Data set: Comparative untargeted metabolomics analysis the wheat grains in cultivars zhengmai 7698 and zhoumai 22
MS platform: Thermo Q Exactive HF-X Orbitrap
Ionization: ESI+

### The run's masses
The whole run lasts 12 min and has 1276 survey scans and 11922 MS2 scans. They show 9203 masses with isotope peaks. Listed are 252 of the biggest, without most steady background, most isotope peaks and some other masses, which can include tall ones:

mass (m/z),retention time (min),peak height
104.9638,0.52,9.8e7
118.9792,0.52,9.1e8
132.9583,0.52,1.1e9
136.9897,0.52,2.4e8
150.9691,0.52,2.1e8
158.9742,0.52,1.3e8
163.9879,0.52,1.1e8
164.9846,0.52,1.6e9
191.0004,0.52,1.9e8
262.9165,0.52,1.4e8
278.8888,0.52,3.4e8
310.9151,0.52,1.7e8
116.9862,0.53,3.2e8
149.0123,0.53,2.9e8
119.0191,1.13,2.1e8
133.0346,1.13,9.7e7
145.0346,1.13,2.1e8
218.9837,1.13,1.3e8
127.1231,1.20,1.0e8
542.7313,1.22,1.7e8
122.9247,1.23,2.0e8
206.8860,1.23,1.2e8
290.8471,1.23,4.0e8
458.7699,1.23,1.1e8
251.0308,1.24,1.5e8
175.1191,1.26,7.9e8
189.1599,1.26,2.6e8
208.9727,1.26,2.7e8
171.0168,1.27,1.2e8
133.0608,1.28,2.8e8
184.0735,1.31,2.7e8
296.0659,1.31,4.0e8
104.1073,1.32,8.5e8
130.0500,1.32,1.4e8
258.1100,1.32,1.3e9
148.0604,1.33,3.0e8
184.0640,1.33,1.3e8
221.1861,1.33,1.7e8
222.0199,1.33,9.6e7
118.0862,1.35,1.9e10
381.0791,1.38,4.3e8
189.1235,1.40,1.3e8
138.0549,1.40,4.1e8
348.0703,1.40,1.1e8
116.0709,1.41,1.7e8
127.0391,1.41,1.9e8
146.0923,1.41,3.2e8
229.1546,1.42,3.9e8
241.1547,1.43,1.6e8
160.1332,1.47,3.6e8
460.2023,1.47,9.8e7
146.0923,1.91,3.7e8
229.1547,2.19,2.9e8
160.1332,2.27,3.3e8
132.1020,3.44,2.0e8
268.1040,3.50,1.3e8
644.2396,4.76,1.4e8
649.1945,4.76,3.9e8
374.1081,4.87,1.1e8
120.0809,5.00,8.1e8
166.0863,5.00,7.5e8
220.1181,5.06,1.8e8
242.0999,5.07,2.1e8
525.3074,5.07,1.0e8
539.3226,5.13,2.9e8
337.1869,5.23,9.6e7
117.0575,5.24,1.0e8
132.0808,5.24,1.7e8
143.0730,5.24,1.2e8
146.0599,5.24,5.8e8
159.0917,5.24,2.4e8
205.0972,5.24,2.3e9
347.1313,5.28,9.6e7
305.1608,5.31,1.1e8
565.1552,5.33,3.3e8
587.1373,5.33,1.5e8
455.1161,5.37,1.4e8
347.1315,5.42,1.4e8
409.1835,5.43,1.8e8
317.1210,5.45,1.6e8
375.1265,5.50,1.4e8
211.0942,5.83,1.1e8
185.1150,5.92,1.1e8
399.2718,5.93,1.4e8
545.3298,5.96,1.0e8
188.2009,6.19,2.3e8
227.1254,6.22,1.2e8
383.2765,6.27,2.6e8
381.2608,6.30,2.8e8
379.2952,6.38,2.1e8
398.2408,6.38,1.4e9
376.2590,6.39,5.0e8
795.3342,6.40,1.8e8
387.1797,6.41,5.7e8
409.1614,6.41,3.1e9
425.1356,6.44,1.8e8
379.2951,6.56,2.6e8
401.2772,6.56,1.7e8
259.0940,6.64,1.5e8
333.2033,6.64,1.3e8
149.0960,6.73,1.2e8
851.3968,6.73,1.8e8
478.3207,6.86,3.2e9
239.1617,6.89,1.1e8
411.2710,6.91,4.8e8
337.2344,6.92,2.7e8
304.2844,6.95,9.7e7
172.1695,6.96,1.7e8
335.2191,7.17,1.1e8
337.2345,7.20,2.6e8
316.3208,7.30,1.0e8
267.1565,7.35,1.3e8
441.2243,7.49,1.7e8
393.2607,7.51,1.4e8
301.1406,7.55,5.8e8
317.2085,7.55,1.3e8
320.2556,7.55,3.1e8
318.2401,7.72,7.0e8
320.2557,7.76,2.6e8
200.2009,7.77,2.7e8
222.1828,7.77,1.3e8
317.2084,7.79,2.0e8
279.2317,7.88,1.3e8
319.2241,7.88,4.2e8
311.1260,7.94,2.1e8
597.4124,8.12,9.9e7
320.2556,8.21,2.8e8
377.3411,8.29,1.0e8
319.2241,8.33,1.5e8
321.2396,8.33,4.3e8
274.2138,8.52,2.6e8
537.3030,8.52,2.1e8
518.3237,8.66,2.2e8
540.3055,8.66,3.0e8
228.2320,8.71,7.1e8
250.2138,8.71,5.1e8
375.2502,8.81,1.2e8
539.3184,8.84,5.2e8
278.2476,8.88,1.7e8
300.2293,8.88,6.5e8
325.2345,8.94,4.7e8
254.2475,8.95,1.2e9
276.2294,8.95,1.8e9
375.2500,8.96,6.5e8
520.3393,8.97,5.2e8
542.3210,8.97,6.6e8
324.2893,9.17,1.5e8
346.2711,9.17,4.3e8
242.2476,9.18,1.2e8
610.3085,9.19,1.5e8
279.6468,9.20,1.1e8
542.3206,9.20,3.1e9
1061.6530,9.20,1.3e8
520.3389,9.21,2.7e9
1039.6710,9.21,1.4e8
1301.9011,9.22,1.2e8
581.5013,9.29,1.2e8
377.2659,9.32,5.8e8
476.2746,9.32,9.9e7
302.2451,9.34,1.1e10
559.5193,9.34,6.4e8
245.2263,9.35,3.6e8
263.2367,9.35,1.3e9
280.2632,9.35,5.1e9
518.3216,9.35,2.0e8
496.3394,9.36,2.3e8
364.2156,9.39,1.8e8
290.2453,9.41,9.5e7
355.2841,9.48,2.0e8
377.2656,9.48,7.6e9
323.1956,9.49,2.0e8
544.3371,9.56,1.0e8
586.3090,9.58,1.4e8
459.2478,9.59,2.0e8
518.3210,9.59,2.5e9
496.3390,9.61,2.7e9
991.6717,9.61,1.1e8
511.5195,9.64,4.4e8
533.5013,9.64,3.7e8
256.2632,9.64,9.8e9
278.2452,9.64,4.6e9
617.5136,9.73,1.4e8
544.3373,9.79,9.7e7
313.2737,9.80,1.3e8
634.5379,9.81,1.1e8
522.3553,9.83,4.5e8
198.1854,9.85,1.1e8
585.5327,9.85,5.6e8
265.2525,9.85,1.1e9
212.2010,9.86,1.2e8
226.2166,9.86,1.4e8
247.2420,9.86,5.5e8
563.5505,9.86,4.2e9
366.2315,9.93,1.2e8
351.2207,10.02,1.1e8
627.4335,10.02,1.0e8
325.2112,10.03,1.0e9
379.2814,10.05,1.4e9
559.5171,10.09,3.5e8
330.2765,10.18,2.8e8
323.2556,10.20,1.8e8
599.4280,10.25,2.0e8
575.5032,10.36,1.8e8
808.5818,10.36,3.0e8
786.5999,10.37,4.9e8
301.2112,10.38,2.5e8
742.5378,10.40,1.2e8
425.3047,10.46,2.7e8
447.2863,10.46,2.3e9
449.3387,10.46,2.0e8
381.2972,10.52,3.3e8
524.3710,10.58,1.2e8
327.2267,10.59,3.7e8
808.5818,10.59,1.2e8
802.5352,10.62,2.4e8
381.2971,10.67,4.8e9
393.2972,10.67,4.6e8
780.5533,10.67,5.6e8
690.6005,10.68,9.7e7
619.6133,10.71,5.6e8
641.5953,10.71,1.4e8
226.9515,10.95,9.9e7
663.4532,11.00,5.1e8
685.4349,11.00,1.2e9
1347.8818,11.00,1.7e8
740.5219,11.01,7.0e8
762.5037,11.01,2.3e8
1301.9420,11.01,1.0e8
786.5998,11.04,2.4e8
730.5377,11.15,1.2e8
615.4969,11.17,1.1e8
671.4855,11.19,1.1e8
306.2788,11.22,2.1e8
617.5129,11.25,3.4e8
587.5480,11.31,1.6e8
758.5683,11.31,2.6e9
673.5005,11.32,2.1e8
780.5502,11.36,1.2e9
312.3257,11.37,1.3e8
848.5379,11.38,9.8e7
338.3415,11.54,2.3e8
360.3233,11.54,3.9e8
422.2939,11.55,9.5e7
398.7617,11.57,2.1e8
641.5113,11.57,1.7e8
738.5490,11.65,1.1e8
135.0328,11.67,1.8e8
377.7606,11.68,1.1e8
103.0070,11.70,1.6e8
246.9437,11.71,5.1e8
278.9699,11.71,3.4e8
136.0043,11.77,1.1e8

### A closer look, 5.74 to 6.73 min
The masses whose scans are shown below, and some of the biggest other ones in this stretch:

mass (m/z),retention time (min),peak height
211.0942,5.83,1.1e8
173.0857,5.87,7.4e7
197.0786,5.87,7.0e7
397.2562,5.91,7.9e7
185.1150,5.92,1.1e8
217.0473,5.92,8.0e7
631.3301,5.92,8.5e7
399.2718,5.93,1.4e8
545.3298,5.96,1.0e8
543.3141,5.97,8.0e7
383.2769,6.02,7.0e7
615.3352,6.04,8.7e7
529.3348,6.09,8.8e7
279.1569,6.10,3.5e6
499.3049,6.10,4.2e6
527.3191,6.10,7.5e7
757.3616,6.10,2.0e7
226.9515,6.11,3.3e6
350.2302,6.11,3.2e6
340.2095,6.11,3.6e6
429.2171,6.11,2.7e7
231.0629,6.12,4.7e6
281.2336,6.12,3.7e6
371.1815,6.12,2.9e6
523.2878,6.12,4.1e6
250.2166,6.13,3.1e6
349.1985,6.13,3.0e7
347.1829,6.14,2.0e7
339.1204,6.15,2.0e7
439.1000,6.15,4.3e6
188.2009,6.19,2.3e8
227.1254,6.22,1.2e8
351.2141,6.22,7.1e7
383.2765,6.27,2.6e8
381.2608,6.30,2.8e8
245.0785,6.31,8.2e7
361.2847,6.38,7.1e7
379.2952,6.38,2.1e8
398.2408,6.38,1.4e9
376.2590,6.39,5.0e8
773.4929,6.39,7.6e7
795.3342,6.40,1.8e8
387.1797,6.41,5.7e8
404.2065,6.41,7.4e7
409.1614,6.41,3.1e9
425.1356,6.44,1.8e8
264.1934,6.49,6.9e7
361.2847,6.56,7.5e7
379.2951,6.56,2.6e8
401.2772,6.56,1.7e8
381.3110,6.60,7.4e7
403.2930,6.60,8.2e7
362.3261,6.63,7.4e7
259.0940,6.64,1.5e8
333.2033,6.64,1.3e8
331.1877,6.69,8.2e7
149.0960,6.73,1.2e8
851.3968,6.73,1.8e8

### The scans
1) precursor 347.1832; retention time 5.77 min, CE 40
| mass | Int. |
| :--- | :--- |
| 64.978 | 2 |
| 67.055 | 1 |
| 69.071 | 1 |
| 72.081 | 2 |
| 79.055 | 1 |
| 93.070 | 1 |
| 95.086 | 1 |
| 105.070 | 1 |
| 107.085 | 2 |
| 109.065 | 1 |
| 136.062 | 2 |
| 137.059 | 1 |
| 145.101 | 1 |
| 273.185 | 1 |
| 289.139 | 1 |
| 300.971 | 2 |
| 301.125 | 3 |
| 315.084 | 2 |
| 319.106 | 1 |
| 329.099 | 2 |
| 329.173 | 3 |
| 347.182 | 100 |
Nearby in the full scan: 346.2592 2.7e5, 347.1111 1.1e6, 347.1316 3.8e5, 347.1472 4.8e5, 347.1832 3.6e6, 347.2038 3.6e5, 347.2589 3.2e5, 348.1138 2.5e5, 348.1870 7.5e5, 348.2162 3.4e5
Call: Best ion formula, uncertain: C18H28NaO5+. Another ion of the same compound would help confirm this.
Peak assignments: 347.182 C18H28NaO5+ (precursor); 329.173 C18H26NaO4+ loss of H2O; 273.185 C18H25O2+; 145.101 C11H13+; 137.059 C8H9O2+; 109.065 C7H9O+; 107.085 C8H11+; 105.070 C8H9+; 95.086 C7H11+; 93.070 C7H9+; 79.055 C6H7+; 69.071 C5H9+; 67.055 C5H7+

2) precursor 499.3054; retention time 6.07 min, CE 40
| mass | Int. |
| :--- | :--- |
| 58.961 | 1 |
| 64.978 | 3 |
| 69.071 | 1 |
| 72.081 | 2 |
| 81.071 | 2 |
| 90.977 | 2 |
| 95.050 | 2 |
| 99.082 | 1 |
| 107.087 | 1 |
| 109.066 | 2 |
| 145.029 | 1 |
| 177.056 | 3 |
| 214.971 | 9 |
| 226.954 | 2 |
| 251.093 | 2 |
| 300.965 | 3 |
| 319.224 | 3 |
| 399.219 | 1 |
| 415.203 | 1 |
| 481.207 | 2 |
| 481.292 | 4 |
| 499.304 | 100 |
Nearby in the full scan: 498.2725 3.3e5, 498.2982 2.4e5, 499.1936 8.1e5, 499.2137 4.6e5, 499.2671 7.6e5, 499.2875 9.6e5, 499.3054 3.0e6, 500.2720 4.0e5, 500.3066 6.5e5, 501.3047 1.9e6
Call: Fragments with one fitting formula: 109.066 C7H9O+, 95.050 C6H7O+, 81.071 C6H9+, 72.081 C4H10N+. Formula: undetermined. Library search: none.

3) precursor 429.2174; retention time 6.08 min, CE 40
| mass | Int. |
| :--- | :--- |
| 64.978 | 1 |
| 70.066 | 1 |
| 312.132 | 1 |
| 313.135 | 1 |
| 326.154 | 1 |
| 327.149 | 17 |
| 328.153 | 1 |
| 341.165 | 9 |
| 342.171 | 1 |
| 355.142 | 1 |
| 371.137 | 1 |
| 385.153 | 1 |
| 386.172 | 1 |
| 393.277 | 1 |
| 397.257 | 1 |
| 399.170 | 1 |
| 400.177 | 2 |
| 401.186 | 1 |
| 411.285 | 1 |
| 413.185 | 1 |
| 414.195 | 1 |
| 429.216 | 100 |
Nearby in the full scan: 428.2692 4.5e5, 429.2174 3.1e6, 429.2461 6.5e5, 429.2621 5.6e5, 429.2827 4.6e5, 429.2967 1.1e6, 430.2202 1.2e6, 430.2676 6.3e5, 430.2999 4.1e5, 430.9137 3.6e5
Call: C27H29N2O3+; most likely C27H28N2O3 as [M+H]+. No structure assigned. Likely class: Benzopyrans.
Chance of each structure for C27H28N2O3 [M+H]+: CCN=c1cc2oc3cc(NCC)c(C)cc3c(-c3ccccc3C(=O)OC)c-2cc1C: 48%; CCN=c1cc2oc3cc(NCC)ccc3c(-c3ccccc3C(=O)OCC)c-2cc1C: 6%; other: 46%
Peak assignments: 429.216 C27H29N2O3+ (precursor); 401.186 C25H25N2O3+ loss of C2H4; 399.170 C25H23N2O3+ loss of C2H6; 341.165 C23H21N2O+ loss of C4H8O2; 327.149 C22H19N2O+; 326.154 C23H20NO+; 313.135 C21H17N2O+; 70.066 C4H8N+

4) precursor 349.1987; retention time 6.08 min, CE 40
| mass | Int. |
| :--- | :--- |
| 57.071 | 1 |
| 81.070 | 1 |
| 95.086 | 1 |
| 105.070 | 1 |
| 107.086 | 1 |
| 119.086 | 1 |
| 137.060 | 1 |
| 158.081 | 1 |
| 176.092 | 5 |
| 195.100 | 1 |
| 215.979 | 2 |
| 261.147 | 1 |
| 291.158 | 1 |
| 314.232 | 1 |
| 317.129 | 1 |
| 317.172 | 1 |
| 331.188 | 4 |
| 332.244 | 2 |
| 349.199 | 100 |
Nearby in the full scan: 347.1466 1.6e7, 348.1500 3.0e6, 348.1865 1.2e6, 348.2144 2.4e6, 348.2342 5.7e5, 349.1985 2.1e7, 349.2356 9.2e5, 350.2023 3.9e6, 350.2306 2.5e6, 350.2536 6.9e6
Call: Best ion formula, uncertain: C18H30NaO5+. This scan alone may not settle the call.

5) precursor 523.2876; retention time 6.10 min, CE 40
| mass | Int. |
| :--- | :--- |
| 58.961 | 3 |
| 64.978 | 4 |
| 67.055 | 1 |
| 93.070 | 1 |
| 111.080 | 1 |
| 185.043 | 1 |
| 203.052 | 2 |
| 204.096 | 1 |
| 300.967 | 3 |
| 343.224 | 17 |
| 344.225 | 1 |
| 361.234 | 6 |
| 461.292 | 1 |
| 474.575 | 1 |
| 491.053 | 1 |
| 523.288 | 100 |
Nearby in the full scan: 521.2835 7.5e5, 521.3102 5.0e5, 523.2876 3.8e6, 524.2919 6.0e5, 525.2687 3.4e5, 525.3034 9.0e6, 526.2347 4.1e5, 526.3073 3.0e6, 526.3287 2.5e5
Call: C26H44NaO9+; most likely C26H44O9 as [M+Na]+. No structure assigned.
Peak assignments: 523.288 C26H44NaO9+ (precursor); 343.224 C20H32NaO3+; 203.052 C6H12NaO6+; 185.043 C6H10NaO5+; 111.080 C7H11O+; 93.070 C7H9+; 67.055 C5H7+

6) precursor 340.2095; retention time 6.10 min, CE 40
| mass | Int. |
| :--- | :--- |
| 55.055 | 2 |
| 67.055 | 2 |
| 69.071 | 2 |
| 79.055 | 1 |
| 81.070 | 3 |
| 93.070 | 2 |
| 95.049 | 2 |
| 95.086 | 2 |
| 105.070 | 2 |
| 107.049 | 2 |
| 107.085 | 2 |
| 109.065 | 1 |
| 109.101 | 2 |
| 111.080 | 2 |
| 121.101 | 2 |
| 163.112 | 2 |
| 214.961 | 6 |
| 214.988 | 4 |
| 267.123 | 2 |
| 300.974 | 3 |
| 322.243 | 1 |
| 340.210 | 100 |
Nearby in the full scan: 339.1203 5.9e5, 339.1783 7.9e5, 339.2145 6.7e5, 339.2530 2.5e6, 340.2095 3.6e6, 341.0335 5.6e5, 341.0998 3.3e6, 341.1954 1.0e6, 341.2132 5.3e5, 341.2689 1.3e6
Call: Fragments with one fitting formula: 121.101 C9H13+, 109.101 C8H13+, 109.065 C7H9O+, 107.085 C8H11+, 107.049 C7H7O+, 105.070 C8H9+, 95.086 C7H11+, 95.049 C6H7O+, 93.070 C7H9+, 81.070 C6H9+, 79.055 C6H7+, 69.071 C5H9+, 67.055 C5H7+, 55.055 C4H7+. Formula: undetermined. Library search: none.

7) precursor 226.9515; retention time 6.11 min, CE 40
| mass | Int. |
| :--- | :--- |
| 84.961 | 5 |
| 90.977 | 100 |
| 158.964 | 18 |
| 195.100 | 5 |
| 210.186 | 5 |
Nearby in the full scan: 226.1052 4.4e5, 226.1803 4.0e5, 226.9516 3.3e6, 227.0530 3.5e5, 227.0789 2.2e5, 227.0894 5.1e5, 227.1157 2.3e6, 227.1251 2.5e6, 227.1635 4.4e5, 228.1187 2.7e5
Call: Likely salt cluster ion. The spectrum may be mixed.

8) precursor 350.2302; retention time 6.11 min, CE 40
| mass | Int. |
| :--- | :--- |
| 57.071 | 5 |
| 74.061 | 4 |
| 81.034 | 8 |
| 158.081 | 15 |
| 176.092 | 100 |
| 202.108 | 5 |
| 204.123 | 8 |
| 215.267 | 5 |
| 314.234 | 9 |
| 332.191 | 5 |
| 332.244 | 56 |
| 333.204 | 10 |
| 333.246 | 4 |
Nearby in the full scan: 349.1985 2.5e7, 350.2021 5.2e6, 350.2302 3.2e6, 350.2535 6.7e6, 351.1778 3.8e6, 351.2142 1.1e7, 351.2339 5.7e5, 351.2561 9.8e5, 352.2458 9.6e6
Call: Best ion formula, uncertain: C18H33NNaO4+. Another ion of the same compound would help confirm this. The spectrum may be mixed.
Peak assignments: 333.204 C18H30NaO4+ loss of NH3; 314.234 C17H32NO4+ loss of CHNa; 204.123 C9H18NO4+; 202.108 C9H16NO4+; 176.092 C7H14NO4+; 158.081 C7H12NO3+; 81.034 C5H5O+; 74.061 C3H8NO+; 57.071 C4H9+

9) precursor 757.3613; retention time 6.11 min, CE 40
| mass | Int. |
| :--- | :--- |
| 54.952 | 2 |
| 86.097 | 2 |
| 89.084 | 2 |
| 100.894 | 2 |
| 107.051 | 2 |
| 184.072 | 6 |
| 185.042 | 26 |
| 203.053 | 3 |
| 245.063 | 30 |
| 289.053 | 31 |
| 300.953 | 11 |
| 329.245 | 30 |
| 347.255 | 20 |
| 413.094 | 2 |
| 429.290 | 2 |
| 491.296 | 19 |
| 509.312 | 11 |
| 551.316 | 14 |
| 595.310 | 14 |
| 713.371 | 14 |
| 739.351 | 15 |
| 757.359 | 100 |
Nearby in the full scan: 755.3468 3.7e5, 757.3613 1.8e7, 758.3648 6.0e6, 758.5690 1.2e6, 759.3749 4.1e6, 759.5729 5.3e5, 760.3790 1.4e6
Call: Precursor loses C6H10O5 to 595.310. Fragments with one fitting formula: 86.097 C5H12N+. Formula: undetermined. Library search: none.

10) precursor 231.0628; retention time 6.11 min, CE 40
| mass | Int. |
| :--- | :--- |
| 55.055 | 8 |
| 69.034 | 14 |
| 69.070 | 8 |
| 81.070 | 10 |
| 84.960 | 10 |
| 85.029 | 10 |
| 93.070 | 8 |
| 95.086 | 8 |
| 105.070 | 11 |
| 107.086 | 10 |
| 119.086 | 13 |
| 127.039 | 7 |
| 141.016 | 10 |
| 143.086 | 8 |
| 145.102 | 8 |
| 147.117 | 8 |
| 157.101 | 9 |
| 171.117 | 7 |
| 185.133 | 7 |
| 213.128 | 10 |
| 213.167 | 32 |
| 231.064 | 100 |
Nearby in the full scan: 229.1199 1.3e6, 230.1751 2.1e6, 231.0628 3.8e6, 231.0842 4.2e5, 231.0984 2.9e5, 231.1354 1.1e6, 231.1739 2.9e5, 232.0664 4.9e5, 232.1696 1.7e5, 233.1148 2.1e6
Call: Composition C11H12NaO4+; not identified further. Another ion of the same compound would help confirm this.
Peak assignments: 231.064 C11H12NaO4+ (precursor); 141.016 C4H6NaO4+ loss of C7H6; 127.039 C6H7O3+; 119.086 C9H11+; 107.086 C8H11+; 105.070 C8H9+; 95.086 C7H11+; 93.070 C7H9+; 85.029 C4H5O2+; 81.070 C6H9+; 69.070 C5H9+; 69.034 C4H5O+; 55.055 C4H7+

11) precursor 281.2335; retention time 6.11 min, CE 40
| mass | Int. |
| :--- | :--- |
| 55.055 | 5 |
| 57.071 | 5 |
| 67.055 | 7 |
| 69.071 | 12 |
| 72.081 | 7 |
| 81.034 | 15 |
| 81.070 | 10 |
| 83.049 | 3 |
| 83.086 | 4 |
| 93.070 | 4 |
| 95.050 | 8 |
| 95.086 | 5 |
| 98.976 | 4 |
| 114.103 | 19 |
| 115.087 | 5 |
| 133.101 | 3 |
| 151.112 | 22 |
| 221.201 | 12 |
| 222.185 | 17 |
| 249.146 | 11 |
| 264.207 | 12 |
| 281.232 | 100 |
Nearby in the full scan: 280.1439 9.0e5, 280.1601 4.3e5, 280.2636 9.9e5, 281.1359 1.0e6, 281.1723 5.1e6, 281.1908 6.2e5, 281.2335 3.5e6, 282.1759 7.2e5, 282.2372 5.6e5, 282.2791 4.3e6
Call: Precursor loses NH3 to 264.207. Tentative formulas, best first: C15H29N4O+ 0.95. Top candidate: [M+H]+ of C15H28N4O. Assuming C15H29N4O+: fragment formulas: 264.207 C15H26N3O+, 221.201 C14H25N2+, 151.112 C10H15O+, 133.101 C10H13+, 115.087 C5H11N2O+, 114.103 C5H12N3+, 95.086 C7H11+, 95.050 C6H7O+, 93.070 C7H9+, 83.086 C6H11+, 83.049 C5H7O+, 81.070 C6H9+, 81.034 C5H5O+, 72.081 C4H10N+, 69.071 C5H9+, 67.055 C5H7+, 57.071 C4H9+, 55.055 C4H7+. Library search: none. The spectrum may be mixed.

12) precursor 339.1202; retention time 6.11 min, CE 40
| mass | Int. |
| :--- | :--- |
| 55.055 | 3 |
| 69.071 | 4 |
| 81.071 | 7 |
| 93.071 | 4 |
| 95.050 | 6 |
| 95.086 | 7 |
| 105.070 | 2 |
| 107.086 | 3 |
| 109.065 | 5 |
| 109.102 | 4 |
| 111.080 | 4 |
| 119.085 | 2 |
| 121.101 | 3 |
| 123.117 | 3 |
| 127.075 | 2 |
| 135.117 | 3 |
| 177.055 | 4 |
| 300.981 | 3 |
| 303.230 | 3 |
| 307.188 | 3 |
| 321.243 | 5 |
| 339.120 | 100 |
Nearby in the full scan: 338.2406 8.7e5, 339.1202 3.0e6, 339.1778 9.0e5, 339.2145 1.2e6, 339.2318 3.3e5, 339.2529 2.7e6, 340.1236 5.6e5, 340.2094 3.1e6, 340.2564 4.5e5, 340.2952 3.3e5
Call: C18H20NaO5+; most likely C18H20O5 as [M+Na]+. No structure assigned. The spectrum may be mixed.
Peak assignments: 339.120 C18H20NaO5+ (precursor); 177.055 C10H9O3+; 135.117 C10H15+; 127.075 C7H11O2+; 123.117 C9H15+; 121.101 C9H13+; 119.085 C9H11+; 111.080 C7H11O+; 109.102 C8H13+; 109.065 C7H9O+; 107.086 C8H11+; 105.070 C8H9+; 95.086 C7H11+; 95.050 C6H7O+; 93.071 C7H9+; 81.071 C6H9+; 69.071 C5H9+; 55.055 C4H7+

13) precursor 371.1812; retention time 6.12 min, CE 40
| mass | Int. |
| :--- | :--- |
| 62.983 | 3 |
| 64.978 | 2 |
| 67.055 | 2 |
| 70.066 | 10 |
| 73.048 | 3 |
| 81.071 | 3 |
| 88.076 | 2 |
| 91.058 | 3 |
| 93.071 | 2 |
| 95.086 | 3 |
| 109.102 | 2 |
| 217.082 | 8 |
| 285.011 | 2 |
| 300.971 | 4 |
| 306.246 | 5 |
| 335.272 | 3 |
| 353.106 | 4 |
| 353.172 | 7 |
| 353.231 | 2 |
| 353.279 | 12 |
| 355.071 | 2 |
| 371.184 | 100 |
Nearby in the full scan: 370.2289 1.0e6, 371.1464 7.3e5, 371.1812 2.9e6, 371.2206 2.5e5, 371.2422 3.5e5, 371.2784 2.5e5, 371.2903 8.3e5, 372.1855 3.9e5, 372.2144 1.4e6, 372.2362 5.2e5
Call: Precursor loses H2O to 353.172. Fragments with one fitting formula: 109.102 C8H13+, 95.086 C7H11+, 93.071 C7H9+, 88.076 C4H10NO+, 81.071 C6H9+, 70.066 C4H8N+. Often a marker: 70.066 (proline immonium); isomers are possible. Formula: undetermined. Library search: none.

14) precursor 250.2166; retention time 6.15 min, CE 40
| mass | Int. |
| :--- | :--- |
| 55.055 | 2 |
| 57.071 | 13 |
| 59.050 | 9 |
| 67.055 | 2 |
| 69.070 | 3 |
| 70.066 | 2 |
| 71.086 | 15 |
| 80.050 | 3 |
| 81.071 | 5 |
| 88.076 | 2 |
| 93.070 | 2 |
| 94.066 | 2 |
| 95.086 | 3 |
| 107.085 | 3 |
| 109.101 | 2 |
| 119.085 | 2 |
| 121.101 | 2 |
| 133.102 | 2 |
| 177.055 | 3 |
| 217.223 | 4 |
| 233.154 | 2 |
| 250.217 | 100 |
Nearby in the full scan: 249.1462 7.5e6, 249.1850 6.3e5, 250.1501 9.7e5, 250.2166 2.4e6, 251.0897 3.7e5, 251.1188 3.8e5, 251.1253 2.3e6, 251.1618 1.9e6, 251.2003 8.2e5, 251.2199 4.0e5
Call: Best ion formula, uncertain: C16H28NO+.
Peak assignments: 250.217 C16H28NO+ (precursor); 133.102 C10H13+; 121.101 C9H13+; 119.085 C9H11+; 109.101 C8H13+; 107.085 C8H11+; 95.086 C7H11+; 93.070 C7H9+; 81.071 C6H9+; 71.086 C5H11+; 69.070 C5H9+; 67.055 C5H7+; 59.050 C3H7O+; 57.071 C4H9+; 55.055 C4H7+

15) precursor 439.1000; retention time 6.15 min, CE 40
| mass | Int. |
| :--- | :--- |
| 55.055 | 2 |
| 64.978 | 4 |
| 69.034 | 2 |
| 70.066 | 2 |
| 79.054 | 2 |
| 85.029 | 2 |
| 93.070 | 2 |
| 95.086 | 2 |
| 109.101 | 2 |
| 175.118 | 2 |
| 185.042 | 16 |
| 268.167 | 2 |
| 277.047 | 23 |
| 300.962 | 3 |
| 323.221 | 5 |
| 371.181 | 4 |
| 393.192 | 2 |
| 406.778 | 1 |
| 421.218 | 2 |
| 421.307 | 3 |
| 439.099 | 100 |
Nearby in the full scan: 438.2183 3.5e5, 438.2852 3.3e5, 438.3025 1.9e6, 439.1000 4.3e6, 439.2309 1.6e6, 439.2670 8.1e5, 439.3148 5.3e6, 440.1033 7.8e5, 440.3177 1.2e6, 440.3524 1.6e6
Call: C21H20NaO9+; most likely C21H20O9 as [M+Na]+. No structure assigned.
Peak assignments: 439.099 C21H20NaO9+ (precursor); 277.047 C15H10NaO4+; 185.042 C6H10NaO5+; 109.101 C8H13+; 95.086 C7H11+; 93.070 C7H9+; 85.029 C4H5O2+; 79.054 C6H7+; 69.034 C4H5O+; 55.055 C4H7+

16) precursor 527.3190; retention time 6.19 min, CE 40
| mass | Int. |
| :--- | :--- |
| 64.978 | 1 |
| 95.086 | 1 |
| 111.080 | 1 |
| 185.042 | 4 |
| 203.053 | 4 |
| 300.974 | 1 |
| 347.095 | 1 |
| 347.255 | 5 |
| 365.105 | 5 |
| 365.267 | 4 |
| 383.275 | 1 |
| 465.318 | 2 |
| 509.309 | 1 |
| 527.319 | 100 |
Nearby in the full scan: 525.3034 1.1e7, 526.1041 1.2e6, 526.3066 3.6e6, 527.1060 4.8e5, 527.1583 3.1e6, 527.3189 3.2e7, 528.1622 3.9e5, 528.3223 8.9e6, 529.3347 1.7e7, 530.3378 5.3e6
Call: C26H48NaO9+; most likely C26H48O9 as [M+Na]+. No structure assigned.
Peak assignments: 527.319 C26H48NaO9+ (precursor); 509.309 C26H46NaO8+ loss of H2O; 365.267 C20H38NaO4+; 347.255 C20H36NaO3+; 203.053 C6H12NaO6+; 185.042 C6H10NaO5+; 111.080 C7H11O+; 95.086 C7H11+

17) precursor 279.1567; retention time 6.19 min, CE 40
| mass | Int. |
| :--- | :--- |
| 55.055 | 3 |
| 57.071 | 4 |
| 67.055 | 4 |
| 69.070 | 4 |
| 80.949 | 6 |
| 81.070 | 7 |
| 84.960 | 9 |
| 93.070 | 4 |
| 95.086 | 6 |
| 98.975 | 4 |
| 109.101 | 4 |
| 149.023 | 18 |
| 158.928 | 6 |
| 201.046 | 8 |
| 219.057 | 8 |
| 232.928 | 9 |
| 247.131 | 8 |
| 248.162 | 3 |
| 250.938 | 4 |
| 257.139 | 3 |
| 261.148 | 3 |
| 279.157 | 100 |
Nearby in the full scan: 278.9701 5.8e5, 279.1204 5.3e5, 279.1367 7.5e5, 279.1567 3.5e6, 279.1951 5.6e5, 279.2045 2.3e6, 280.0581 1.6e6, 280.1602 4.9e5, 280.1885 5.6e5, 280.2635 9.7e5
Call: Best ion formula, uncertain: C14H24NaO4+. This spectrum alone may not be enough to confirm it. The spectrum may be mixed.

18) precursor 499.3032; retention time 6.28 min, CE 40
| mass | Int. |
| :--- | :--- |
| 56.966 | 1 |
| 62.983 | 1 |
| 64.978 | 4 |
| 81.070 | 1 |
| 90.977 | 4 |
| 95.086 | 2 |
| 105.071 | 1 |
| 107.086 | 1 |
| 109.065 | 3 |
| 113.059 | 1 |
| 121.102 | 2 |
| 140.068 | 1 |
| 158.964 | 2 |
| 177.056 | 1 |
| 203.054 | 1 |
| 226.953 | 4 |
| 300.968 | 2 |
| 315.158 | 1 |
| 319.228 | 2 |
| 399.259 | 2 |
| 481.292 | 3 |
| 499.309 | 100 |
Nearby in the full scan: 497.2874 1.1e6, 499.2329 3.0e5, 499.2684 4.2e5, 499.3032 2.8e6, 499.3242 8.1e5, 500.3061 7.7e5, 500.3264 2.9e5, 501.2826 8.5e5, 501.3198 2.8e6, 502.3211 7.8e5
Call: Fragments with one fitting formula: 121.102 C9H13+, 109.065 C7H9O+, 107.086 C8H11+, 105.071 C8H9+, 95.086 C7H11+, 81.070 C6H9+. Formula: undetermined. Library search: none.

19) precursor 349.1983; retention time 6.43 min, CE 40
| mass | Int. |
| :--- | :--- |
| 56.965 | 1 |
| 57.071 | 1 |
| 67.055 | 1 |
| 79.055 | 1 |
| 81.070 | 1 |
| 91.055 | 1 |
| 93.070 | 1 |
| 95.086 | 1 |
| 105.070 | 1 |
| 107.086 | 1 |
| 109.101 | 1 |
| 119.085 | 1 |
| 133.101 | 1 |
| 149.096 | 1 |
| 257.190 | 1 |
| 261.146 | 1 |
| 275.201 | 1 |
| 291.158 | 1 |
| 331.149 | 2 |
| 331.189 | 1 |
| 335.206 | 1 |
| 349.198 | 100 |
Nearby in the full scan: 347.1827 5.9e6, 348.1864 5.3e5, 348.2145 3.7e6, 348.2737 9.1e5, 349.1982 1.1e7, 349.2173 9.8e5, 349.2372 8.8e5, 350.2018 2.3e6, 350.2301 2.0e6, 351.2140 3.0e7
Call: Best ion formula, uncertain: C18H30NaO5+.
Peak assignments: 349.198 C18H30NaO5+ (precursor); 331.189 C18H28NaO4+ loss of H2O; 291.158 C15H24NaO4+ loss of C3H6O; 275.201 C18H27O2+; 261.146 C14H22NaO3+ loss of C4H8O2; 257.190 C18H25O+; 149.096 C10H13O+; 133.101 C10H13+; 119.085 C9H11+; 109.101 C8H13+; 107.086 C8H11+; 105.070 C8H9+; 95.086 C7H11+; 93.070 C7H9+; 91.055 C7H7+; 81.070 C6H9+; 79.055 C6H7+; 67.055 C5H7+; 57.071 C4H9+

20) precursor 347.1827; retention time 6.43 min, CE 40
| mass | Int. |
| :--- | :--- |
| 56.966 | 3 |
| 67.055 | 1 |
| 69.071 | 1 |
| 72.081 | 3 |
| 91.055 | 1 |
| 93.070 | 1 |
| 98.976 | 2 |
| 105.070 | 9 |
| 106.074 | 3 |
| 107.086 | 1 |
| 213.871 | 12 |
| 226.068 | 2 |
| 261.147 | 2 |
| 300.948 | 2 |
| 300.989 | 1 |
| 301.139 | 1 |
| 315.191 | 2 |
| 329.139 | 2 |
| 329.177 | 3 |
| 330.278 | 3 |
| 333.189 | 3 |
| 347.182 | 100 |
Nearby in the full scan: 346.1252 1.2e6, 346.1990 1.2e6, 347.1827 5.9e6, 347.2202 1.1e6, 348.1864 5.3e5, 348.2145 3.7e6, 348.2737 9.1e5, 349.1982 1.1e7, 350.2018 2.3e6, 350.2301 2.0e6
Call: Best ion formula, uncertain: C18H28NaO5+. Another ion of the same compound would help confirm this.

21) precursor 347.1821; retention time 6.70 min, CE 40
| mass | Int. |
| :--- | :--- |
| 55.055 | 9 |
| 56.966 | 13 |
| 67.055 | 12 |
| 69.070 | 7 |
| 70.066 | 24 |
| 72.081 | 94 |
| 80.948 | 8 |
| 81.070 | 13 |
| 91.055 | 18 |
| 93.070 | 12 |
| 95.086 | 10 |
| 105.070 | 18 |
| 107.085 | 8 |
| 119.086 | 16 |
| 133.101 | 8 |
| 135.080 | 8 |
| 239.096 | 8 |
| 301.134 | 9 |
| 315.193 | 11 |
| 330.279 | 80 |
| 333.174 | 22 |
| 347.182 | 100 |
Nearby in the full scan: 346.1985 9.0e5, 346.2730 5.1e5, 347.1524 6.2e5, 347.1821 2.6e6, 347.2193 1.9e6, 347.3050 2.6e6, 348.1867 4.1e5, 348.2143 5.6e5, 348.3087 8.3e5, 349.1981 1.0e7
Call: Fragments with one fitting formula: 133.101 C10H13+, 119.086 C9H11+, 107.085 C8H11+, 105.070 C8H9+, 95.086 C7H11+, 93.070 C7H9+, 91.055 C7H7+, 81.070 C6H9+, 72.081 C4H10N+, 70.066 C4H8N+, 69.070 C5H9+, 67.055 C5H7+, 55.055 C4H7+. Often a marker: 91.055 (benzyl or tropylium), 70.066 (proline immonium); isomers are possible. Formula: undetermined. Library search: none. The spectrum may be mixed.

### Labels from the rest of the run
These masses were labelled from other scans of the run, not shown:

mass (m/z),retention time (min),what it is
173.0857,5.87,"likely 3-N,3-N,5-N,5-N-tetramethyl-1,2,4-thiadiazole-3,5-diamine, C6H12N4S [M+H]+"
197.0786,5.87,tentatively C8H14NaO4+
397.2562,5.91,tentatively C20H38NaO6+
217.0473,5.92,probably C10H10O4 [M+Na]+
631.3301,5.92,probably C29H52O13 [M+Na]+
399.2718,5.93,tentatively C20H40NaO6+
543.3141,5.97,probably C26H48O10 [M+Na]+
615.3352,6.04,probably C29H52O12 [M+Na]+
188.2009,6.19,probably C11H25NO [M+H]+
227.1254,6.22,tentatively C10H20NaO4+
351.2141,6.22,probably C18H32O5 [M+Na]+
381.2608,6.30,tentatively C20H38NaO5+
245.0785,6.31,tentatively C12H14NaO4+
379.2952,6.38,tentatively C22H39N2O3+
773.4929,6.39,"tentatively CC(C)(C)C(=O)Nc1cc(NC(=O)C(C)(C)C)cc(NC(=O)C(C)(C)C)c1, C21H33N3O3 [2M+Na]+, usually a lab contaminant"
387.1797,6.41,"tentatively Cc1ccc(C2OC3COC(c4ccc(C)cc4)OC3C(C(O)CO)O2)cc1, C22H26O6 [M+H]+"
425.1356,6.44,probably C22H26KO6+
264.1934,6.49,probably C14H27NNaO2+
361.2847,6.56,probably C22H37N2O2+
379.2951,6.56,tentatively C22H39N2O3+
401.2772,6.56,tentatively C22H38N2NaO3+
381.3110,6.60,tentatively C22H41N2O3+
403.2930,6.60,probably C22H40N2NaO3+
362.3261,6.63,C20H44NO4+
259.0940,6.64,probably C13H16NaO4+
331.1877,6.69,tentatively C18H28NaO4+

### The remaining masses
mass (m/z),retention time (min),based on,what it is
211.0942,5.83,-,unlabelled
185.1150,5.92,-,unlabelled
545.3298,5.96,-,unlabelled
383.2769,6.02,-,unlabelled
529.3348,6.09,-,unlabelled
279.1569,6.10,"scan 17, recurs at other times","tentatively C14H24NaO4+ (the spectrum may be mixed) (perhaps background, or a peak's tail)"
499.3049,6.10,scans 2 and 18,unlabelled
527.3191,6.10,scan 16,probably C26H48O9 [M+Na]+
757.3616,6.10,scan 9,unlabelled
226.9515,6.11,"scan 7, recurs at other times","probably a salt cluster ion (perhaps background, or a peak's tail)"
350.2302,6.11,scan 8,tentatively C18H33NNaO4+ (the spectrum may be mixed)
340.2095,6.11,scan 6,unlabelled
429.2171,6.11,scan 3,probably C27H28N2O3 [M+H]+
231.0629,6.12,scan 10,probably C11H12NaO4+
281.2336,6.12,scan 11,unlabelled
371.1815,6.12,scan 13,unlabelled
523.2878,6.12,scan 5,probably C26H44O9 [M+Na]+
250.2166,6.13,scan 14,tentatively C16H28NO+
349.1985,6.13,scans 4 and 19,tentatively C18H30NaO5+
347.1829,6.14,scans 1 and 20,tentatively C18H28NaO5+
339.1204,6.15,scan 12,probably C18H20O5 [M+Na]+ (the spectrum may be mixed)
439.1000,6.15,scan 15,probably C21H20O9 [M+Na]+
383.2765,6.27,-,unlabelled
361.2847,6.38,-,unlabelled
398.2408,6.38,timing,"probably [M+Na]+ of the molecule that gives 773.4929 (C21H33N3O3), usually a lab contaminant"
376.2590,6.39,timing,"probably [M+H]+ of the molecule that gives 773.4929 (C21H33N3O3), usually a lab contaminant"
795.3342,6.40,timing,probably [2M+Na]+ of the molecule that gives 387.1797 (C22H26O6)
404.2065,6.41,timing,probably [M+NH4]+ of the molecule that gives 387.1797 (C22H26O6)
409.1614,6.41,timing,probably [M+Na]+ of the molecule that gives 387.1797 (C22H26O6)
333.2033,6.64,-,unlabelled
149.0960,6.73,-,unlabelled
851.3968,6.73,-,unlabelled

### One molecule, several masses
- At 6.39 min, 3 masses probably come from one molecule, tentatively CC(C)(C)C(=O)Nc1cc(NC(=O)C(C)(C)C)cc(NC(=O)C(C)(C)C)c1 (C21H33N3O3), usually a lab contaminant: 773.4929 [2M+Na]+, 376.2590 [M+H]+ and 398.2408 [M+Na]+.
- At 6.41 min, 4 masses probably come from one molecule, tentatively Cc1ccc(C2OC3COC(c4ccc(C)cc4)OC3C(C(O)CO)O2)cc1 (C22H26O6): 387.1797 [M+H]+, 409.1614 [M+Na]+, 404.2065 [M+NH4]+ and 795.3342 [2M+Na]+.